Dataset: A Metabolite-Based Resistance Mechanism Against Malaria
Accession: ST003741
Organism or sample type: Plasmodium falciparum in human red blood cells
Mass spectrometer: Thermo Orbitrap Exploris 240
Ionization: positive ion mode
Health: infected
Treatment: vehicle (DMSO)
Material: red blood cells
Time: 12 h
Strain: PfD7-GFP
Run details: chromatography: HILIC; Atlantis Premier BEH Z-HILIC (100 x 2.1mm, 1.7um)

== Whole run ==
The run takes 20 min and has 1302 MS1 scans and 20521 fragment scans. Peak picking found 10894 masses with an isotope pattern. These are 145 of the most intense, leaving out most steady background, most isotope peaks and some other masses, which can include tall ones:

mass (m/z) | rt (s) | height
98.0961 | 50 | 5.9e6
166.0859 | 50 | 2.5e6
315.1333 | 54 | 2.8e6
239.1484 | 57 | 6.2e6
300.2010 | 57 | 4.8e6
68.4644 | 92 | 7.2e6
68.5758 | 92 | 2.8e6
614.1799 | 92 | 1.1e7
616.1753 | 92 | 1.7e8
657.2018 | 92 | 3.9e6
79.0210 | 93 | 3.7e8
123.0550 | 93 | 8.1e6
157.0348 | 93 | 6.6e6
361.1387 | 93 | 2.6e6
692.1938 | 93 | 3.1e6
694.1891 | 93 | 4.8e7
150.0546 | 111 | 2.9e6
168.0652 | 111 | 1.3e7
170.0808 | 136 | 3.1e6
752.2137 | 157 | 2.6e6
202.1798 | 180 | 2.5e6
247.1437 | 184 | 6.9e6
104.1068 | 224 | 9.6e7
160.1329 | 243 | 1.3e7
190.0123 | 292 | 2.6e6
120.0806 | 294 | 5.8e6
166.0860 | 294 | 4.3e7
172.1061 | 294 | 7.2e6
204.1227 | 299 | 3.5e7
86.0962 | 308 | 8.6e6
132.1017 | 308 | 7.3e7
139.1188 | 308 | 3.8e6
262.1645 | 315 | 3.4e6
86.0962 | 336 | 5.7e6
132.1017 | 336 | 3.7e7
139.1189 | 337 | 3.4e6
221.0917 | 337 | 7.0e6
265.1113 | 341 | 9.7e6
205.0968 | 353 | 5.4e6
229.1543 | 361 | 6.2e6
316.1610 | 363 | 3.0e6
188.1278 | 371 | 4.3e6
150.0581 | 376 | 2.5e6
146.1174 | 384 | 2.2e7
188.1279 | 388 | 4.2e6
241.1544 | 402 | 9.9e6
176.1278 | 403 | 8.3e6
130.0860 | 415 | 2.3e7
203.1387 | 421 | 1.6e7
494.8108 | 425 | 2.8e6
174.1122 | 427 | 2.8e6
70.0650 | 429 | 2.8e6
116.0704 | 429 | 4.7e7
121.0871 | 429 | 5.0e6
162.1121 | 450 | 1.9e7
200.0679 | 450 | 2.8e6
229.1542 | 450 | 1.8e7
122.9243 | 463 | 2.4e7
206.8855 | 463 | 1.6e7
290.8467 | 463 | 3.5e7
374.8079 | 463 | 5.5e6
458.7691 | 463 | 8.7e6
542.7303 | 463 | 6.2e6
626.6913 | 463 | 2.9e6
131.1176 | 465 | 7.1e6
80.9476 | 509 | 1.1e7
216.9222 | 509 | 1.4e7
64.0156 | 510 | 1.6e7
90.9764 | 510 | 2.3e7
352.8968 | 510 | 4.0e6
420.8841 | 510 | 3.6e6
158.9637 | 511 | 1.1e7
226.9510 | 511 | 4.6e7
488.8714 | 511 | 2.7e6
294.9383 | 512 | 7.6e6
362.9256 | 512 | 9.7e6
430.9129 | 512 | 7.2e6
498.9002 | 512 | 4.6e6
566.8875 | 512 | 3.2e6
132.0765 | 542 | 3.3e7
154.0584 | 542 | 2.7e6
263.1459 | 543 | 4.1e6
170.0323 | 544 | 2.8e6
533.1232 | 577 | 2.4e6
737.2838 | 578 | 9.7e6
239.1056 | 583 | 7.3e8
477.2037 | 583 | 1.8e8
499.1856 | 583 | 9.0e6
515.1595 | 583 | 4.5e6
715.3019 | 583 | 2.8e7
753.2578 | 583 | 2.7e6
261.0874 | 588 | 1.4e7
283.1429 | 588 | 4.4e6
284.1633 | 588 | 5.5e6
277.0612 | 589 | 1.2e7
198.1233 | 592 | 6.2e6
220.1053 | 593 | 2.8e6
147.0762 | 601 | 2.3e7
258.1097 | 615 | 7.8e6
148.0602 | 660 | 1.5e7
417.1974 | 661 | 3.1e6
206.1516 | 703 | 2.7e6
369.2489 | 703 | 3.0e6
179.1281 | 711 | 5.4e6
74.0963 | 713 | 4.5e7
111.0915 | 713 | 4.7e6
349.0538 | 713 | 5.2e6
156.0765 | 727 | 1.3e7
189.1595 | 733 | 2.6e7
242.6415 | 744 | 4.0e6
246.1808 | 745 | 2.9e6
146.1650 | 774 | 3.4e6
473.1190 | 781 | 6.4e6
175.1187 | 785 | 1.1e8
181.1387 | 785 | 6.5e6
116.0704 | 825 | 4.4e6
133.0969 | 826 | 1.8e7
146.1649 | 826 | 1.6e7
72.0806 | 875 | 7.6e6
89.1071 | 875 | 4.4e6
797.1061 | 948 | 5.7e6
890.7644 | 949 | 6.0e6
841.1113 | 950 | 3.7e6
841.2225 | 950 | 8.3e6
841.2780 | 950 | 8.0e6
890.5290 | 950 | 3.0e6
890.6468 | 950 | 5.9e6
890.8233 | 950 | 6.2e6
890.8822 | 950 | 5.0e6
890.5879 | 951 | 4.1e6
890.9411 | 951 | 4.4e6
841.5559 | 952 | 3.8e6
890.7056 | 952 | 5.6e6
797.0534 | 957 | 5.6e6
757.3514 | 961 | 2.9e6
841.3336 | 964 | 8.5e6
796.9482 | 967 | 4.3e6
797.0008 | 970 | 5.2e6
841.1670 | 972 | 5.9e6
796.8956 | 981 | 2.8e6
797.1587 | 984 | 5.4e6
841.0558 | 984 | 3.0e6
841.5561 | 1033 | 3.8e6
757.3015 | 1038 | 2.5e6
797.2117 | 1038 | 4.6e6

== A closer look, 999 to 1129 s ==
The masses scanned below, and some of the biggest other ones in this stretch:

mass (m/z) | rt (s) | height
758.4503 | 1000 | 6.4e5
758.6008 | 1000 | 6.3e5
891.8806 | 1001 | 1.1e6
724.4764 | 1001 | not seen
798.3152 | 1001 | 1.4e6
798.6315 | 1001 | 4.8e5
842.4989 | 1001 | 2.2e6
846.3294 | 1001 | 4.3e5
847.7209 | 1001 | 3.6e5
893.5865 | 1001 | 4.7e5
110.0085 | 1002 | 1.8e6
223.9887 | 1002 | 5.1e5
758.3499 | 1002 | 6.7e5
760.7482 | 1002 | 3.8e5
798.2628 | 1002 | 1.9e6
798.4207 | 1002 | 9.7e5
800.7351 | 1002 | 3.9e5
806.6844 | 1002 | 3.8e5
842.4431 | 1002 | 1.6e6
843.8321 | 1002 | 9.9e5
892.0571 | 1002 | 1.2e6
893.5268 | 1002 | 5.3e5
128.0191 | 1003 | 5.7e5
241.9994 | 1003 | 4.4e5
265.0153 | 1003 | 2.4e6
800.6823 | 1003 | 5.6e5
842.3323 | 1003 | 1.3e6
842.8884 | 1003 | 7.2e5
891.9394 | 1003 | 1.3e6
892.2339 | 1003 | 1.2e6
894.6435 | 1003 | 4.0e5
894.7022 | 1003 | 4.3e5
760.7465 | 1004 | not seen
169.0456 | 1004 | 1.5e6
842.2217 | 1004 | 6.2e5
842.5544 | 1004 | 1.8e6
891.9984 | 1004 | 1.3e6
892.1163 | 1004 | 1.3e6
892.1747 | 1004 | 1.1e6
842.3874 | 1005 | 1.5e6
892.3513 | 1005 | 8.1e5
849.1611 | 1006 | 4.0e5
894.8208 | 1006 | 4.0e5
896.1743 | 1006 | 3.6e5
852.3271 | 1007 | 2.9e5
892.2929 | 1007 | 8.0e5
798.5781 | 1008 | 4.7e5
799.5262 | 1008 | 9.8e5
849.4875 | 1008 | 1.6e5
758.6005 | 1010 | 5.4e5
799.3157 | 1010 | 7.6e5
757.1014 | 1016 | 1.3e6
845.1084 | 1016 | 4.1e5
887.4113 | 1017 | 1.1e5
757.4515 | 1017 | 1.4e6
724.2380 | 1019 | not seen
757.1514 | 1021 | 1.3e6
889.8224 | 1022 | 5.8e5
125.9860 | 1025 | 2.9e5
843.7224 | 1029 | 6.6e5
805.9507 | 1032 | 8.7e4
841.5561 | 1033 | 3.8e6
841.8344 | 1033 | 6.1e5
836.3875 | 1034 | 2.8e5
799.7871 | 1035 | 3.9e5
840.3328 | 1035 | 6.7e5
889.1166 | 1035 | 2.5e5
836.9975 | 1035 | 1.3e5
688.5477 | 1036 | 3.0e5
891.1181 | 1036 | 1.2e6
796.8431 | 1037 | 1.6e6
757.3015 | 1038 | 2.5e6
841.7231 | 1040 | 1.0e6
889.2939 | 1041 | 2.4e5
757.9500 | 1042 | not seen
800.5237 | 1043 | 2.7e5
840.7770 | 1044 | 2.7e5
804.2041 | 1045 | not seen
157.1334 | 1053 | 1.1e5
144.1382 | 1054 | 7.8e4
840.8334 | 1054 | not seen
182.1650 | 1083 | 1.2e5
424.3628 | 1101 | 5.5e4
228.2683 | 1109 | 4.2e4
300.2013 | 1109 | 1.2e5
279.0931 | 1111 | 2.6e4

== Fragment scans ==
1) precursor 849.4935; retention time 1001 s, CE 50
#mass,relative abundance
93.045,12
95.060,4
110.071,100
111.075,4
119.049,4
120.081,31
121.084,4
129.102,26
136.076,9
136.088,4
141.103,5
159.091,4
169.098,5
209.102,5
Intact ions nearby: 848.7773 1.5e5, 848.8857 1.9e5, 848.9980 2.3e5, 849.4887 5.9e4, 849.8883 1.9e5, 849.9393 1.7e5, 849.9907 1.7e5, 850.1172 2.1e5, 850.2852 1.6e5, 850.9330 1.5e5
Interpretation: Fragments with one fitting formula: 136.076 C8H10NO+, 129.102 C6H13N2O+, 120.081 C8H10N+, 110.071 C5H8N3+, 93.045 C5H5N2+. The spectrum may be mixed.

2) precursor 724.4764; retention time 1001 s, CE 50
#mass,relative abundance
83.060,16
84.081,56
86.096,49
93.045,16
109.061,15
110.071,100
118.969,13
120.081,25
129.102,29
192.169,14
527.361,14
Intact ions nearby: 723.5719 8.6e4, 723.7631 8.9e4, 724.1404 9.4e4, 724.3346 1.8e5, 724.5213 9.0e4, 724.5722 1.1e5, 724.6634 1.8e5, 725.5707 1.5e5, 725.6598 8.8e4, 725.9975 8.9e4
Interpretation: Fragments with one fitting formula: 129.102 C6H13N2O+, 120.081 C8H10N+, 110.071 C5H8N3+, 86.096 C5H12N+, 84.081 C5H10N+.

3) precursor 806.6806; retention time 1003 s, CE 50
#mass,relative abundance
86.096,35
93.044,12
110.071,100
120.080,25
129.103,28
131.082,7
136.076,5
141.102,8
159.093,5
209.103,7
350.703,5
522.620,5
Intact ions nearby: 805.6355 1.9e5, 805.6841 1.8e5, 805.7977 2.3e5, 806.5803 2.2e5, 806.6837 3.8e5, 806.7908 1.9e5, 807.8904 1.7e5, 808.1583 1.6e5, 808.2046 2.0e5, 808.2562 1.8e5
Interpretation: Fragments with one fitting formula: 129.103 C6H13N2O+, 120.080 C8H10N+, 110.071 C5H8N3+, 93.044 C5H5N2+, 86.096 C5H12N+. The spectrum may be mixed.

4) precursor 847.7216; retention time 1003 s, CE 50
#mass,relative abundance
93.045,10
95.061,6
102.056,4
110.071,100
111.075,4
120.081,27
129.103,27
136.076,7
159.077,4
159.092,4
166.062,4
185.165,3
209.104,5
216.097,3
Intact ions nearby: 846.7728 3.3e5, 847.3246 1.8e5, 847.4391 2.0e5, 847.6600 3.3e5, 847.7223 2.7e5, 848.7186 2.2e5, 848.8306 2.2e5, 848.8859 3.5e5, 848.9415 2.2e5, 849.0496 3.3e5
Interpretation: Fragments with one fitting formula: 136.076 C8H10NO+, 129.103 C6H13N2O+, 120.081 C8H10N+, 110.071 C5H8N3+, 93.045 C5H5N2+. The spectrum may be mixed.

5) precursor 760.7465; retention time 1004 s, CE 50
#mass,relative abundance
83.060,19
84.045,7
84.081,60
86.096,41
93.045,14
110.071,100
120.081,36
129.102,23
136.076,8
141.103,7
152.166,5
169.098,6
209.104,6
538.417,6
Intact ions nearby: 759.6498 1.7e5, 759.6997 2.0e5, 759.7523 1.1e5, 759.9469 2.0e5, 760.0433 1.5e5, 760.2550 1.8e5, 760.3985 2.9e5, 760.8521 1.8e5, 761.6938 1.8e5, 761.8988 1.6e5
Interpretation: Fragments with one fitting formula: 129.102 C6H13N2O+, 120.081 C8H10N+, 110.071 C5H8N3+, 86.096 C5H12N+, 84.081 C5H10N+.

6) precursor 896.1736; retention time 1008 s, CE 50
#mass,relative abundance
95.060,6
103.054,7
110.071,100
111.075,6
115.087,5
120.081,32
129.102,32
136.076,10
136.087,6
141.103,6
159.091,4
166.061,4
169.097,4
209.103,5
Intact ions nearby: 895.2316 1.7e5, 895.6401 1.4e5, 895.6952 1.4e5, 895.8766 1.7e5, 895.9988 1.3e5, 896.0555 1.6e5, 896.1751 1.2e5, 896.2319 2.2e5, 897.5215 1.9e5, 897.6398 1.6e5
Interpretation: Fragments with one fitting formula: 136.076 C8H10NO+, 129.102 C6H13N2O+, 120.081 C8H10N+, 110.071 C5H8N3+, 103.054 C8H7+. The spectrum may be mixed.

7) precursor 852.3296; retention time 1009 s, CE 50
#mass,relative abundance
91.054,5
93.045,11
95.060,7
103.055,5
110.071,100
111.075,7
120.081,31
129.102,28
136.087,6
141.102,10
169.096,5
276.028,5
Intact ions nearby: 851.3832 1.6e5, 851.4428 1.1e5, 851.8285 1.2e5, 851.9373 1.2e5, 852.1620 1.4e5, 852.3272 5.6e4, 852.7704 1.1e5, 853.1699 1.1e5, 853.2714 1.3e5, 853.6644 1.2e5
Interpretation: Fragments with one fitting formula: 141.102 C7H13N2O+, 129.102 C6H13N2O+, 120.081 C8H10N+, 110.071 C5H8N3+, 93.045 C5H5N2+. The spectrum may be mixed.

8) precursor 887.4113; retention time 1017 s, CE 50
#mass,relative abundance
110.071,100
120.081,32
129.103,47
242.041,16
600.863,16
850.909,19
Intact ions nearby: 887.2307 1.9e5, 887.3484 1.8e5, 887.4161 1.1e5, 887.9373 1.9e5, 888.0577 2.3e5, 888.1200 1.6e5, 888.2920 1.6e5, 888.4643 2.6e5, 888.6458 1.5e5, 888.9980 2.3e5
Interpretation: Fragments with one fitting formula: 129.103 C6H13N2O+, 120.081 C8H10N+, 110.071 C5H8N3+. The spectrum may be mixed.

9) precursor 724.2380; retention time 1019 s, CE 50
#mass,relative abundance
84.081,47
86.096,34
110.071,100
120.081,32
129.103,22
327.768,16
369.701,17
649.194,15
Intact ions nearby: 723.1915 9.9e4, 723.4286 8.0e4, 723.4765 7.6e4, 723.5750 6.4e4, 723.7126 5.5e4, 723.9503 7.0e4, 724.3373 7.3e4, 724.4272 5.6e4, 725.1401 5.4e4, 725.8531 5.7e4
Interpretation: Fragments with one fitting formula: 120.081 C8H10N+, 110.071 C5H8N3+, 86.096 C5H12N+, 84.081 C5H10N+. Candidate ion formulas, none certain: C32H44N3O12P2+ 0.11.

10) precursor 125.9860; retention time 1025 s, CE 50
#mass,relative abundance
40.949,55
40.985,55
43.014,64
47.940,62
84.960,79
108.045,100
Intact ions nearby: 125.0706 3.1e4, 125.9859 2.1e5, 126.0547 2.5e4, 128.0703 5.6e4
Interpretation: Likely inorganic or metal-containing ion.

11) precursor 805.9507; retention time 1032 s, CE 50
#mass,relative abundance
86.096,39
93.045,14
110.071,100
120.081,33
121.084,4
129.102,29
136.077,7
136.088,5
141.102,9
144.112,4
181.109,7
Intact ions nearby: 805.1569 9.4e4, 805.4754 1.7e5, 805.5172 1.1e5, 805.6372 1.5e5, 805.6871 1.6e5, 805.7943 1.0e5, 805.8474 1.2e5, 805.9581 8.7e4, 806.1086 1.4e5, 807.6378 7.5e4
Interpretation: Fragments with one fitting formula: 129.102 C6H13N2O+, 120.081 C8H10N+, 110.071 C5H8N3+, 93.045 C5H5N2+, 86.096 C5H12N+. The spectrum may be mixed.

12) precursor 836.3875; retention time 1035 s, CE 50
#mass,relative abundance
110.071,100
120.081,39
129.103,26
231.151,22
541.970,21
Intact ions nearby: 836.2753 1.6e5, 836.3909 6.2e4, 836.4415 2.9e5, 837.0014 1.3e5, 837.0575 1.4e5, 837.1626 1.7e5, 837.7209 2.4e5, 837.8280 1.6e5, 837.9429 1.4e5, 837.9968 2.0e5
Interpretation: Fragments with one fitting formula: 120.081 C8H10N+, 110.071 C5H8N3+. The spectrum may be mixed.

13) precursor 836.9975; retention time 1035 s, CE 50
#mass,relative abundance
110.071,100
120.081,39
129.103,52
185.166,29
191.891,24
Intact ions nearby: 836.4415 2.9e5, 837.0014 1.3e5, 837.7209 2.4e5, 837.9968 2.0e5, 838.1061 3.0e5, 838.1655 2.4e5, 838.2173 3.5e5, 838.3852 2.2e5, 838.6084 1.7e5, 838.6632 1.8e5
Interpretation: Fragments with one fitting formula: 129.103 C6H13N2O+, 120.081 C8H10N+, 110.071 C5H8N3+. The spectrum may be mixed.

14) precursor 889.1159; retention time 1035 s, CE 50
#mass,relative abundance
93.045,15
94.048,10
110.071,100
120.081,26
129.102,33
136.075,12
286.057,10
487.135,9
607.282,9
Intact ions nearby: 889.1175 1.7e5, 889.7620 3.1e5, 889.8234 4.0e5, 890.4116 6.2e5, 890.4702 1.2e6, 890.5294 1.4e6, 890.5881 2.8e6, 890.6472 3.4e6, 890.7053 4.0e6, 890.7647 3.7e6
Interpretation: Fragments with one fitting formula: 136.075 C8H10NO+, 129.102 C6H13N2O+, 120.081 C8H10N+, 110.071 C5H8N3+, 93.045 C5H5N2+. The spectrum may be mixed.

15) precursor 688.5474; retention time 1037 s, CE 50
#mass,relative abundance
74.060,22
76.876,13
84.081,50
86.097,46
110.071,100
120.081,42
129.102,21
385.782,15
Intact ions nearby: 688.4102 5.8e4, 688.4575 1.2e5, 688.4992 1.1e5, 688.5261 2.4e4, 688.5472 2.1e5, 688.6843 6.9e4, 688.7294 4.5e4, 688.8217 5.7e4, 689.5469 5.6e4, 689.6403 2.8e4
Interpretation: Fragments with one fitting formula: 120.081 C8H10N+, 110.071 C5H8N3+, 86.097 C5H12N+, 84.081 C5H10N+, 74.060 C3H8NO+. The spectrum may be mixed.

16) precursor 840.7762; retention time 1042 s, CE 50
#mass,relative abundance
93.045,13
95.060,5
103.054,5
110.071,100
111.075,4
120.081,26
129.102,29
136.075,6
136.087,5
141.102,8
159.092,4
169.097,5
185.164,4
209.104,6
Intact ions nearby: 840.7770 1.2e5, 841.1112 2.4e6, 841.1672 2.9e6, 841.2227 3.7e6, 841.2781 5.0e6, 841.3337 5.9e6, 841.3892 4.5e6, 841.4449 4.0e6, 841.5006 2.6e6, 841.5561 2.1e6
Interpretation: Fragments with one fitting formula: 141.102 C7H13N2O+, 129.102 C6H13N2O+, 120.081 C8H10N+, 110.071 C5H8N3+, 93.045 C5H5N2+. The spectrum may be mixed.

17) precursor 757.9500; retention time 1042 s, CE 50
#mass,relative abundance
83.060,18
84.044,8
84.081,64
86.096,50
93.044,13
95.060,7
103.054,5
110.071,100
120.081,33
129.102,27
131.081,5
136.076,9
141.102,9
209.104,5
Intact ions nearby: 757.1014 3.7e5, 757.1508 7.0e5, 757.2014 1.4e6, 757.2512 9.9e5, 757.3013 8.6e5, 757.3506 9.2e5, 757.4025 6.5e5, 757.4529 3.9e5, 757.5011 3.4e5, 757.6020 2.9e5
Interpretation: Fragments with one fitting formula: 129.102 C6H13N2O+, 120.081 C8H10N+, 110.071 C5H8N3+, 86.096 C5H12N+, 84.081 C5H10N+.

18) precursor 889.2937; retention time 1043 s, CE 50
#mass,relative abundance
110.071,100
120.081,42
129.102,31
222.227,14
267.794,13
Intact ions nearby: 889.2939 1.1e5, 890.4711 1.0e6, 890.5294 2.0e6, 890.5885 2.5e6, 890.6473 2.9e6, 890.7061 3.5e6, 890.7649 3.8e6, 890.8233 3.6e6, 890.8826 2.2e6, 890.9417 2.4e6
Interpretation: Fragments with one fitting formula: 129.102 C6H13N2O+, 120.081 C8H10N+, 110.071 C5H8N3+. The spectrum may be mixed.

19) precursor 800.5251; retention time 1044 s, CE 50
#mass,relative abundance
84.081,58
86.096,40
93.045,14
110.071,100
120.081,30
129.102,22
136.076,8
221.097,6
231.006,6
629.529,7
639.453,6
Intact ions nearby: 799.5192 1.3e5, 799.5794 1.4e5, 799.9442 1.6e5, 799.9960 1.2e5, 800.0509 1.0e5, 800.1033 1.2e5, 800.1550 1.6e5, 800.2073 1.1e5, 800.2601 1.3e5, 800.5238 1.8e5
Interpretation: Fragments with one fitting formula: 129.102 C6H13N2O+, 120.081 C8H10N+, 110.071 C5H8N3+, 86.096 C5H12N+, 84.081 C5H10N+. The spectrum may be mixed.

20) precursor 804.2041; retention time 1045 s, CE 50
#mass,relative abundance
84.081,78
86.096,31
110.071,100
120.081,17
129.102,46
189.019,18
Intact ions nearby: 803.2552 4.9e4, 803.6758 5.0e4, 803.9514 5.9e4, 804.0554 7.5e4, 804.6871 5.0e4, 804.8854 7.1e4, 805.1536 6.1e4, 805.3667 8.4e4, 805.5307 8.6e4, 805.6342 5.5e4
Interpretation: Fragments with one fitting formula: 129.102 C6H13N2O+, 110.071 C5H8N3+, 86.096 C5H12N+, 84.081 C5H10N+.

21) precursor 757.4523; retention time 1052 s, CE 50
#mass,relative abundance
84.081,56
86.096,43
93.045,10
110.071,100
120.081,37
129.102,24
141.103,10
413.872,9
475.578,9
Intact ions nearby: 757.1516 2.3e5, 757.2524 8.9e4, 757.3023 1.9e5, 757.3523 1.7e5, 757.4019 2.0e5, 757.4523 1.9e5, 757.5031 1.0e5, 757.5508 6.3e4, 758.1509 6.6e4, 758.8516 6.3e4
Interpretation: Fragments with one fitting formula: 129.102 C6H13N2O+, 120.081 C8H10N+, 110.071 C5H8N3+, 86.096 C5H12N+, 84.081 C5H10N+. Candidate ion formulas, none certain: C44H61N4O7+ 0.11. The spectrum may be mixed.

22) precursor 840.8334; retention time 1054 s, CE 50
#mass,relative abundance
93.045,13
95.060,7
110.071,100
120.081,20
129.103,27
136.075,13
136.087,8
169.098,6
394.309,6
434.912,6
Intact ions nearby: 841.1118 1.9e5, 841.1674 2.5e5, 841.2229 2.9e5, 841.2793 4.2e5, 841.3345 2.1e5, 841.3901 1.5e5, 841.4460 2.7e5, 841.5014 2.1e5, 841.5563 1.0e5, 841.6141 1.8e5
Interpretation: Fragments with one fitting formula: 136.087 C7H10N3+, 136.075 C8H10NO+, 120.081 C8H10N+, 110.071 C5H8N3+, 93.045 C5H5N2+.

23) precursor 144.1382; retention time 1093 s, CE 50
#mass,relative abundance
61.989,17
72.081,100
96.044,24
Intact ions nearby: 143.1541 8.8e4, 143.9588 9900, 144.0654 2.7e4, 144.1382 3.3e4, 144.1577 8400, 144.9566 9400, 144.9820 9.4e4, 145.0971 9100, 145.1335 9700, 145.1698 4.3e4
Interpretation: Ion C8H18NO+, likely [M+H]+ of C8H17NO; structure open. The spectrum may be mixed.

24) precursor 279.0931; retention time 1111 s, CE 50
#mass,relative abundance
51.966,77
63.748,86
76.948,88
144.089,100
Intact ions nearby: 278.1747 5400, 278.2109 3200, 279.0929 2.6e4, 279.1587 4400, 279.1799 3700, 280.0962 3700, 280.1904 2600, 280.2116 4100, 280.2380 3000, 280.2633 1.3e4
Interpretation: Ion formula probably C18H16OP+. This scan alone may not settle the call. Some main peaks are unassigned, so the spectrum may be mixed.

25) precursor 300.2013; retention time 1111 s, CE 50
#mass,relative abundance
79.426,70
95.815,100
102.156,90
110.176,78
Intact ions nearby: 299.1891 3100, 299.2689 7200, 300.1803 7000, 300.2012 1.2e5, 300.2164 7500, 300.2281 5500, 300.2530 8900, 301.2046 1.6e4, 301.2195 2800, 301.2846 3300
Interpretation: Composition C12H30NO7+; not identified further. This scan alone may not settle the call. Some main peaks are unassigned, so the spectrum may be mixed.

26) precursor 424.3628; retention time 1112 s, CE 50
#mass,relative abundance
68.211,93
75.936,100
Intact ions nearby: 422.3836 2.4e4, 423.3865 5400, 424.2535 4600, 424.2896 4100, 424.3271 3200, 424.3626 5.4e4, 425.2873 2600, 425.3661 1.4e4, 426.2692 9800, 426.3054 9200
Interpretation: Ion formula probably C22H50NO6+. This scan alone may not settle the call. Some main peaks are unassigned, so the spectrum may be mixed.

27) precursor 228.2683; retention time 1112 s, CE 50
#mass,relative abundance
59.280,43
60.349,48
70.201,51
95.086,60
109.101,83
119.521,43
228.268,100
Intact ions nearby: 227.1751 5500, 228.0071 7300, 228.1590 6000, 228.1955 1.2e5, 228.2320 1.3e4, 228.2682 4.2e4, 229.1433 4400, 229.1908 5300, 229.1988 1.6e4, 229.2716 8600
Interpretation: Ion formula probably C15H34N+. The spectrum may be mixed.

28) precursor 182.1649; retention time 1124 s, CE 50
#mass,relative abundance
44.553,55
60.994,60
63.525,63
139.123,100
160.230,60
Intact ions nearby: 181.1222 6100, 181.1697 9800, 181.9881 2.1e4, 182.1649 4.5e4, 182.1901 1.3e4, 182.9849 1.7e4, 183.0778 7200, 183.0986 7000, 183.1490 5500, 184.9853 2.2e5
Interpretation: Composition C10H20N3+; not identified further. This scan alone may not settle the call. Some main peaks are unassigned, so the spectrum may be mixed. The spectrum may be mixed.

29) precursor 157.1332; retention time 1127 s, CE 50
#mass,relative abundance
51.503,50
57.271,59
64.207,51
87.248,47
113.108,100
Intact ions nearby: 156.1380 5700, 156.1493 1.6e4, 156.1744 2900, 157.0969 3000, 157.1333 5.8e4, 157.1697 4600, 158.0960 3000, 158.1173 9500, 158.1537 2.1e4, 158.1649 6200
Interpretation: Composition C8H17N2O+; not identified further. This scan alone may not settle the call. Some main peaks are unassigned, so the spectrum may be mixed.

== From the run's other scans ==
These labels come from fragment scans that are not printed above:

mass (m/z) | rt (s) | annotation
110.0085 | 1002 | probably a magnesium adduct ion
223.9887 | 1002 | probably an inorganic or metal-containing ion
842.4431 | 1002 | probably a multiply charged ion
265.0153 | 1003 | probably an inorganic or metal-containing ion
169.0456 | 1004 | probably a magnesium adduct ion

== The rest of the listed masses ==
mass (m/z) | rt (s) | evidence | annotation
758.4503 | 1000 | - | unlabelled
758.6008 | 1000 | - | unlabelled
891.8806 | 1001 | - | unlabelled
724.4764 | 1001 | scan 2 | unlabelled
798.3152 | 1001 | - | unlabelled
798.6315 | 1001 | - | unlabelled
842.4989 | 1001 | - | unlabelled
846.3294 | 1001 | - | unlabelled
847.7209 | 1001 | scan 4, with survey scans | probably an isotope peak of 847.3831
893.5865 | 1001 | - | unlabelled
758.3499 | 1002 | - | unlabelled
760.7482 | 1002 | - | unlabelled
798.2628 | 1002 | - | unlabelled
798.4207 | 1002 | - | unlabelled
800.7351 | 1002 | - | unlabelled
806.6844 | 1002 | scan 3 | unlabelled
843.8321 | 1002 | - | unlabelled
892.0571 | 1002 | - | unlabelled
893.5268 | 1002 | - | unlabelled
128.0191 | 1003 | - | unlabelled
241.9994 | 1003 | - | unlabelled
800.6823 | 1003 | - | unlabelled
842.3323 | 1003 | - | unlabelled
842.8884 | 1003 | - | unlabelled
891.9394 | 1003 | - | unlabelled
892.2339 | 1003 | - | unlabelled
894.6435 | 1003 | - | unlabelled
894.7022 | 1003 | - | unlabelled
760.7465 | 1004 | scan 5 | unlabelled
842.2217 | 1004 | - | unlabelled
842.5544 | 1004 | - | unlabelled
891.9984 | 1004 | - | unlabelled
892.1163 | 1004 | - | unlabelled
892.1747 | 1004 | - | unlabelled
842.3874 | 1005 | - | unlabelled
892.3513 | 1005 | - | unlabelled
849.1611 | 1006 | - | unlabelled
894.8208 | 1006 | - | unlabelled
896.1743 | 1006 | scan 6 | unlabelled
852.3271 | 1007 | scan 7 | unlabelled
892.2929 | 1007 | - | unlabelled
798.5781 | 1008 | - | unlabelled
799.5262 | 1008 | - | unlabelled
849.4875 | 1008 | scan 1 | unlabelled
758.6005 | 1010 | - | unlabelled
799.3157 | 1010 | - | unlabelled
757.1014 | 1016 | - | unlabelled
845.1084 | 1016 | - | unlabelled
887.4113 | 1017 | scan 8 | unlabelled
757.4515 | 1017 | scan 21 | unlabelled
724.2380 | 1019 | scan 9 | unlabelled
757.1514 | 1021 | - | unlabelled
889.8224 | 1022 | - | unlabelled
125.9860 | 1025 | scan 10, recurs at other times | probably an inorganic or metal-containing ion (perhaps background, or a peak's tail)
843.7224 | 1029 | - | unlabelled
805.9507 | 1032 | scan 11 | unlabelled
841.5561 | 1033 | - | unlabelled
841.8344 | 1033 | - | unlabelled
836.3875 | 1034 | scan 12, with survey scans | probably an isotope peak of 836.0502
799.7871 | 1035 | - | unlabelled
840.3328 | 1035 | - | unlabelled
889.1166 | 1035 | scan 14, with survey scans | probably an isotope peak of 888.1159
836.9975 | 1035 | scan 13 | unlabelled
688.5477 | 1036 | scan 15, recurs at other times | unlabelled (perhaps background, or a peak's tail)
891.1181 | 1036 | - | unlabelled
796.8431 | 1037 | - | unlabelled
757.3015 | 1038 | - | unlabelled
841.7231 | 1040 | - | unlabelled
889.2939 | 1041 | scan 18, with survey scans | probably an isotope peak of 888.2914
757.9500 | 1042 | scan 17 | unlabelled
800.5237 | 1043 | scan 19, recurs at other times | unlabelled (perhaps background, or a peak's tail)
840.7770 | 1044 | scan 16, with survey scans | probably an isotope peak of 840.2767
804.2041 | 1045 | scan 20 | unlabelled
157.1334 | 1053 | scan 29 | probably C8H17N2O+ (the spectrum may be mixed)
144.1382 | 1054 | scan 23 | probably C8H17NO [M+H]+ (the spectrum may be mixed)
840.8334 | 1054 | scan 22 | unlabelled
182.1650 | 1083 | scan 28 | probably C10H20N3+ (the spectrum may be mixed)
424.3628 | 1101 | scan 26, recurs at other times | tentatively C22H50NO6+ (the spectrum may be mixed) (perhaps background, or a peak's tail)
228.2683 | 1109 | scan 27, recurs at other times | tentatively C15H34N+ (the spectrum may be mixed) (perhaps background, or a peak's tail)
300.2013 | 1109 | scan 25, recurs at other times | probably C12H30NO7+ (the spectrum may be mixed) (perhaps background, or a peak's tail)
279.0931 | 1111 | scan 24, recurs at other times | tentatively C18H16OP+ (the spectrum may be mixed) (perhaps background, or a peak's tail)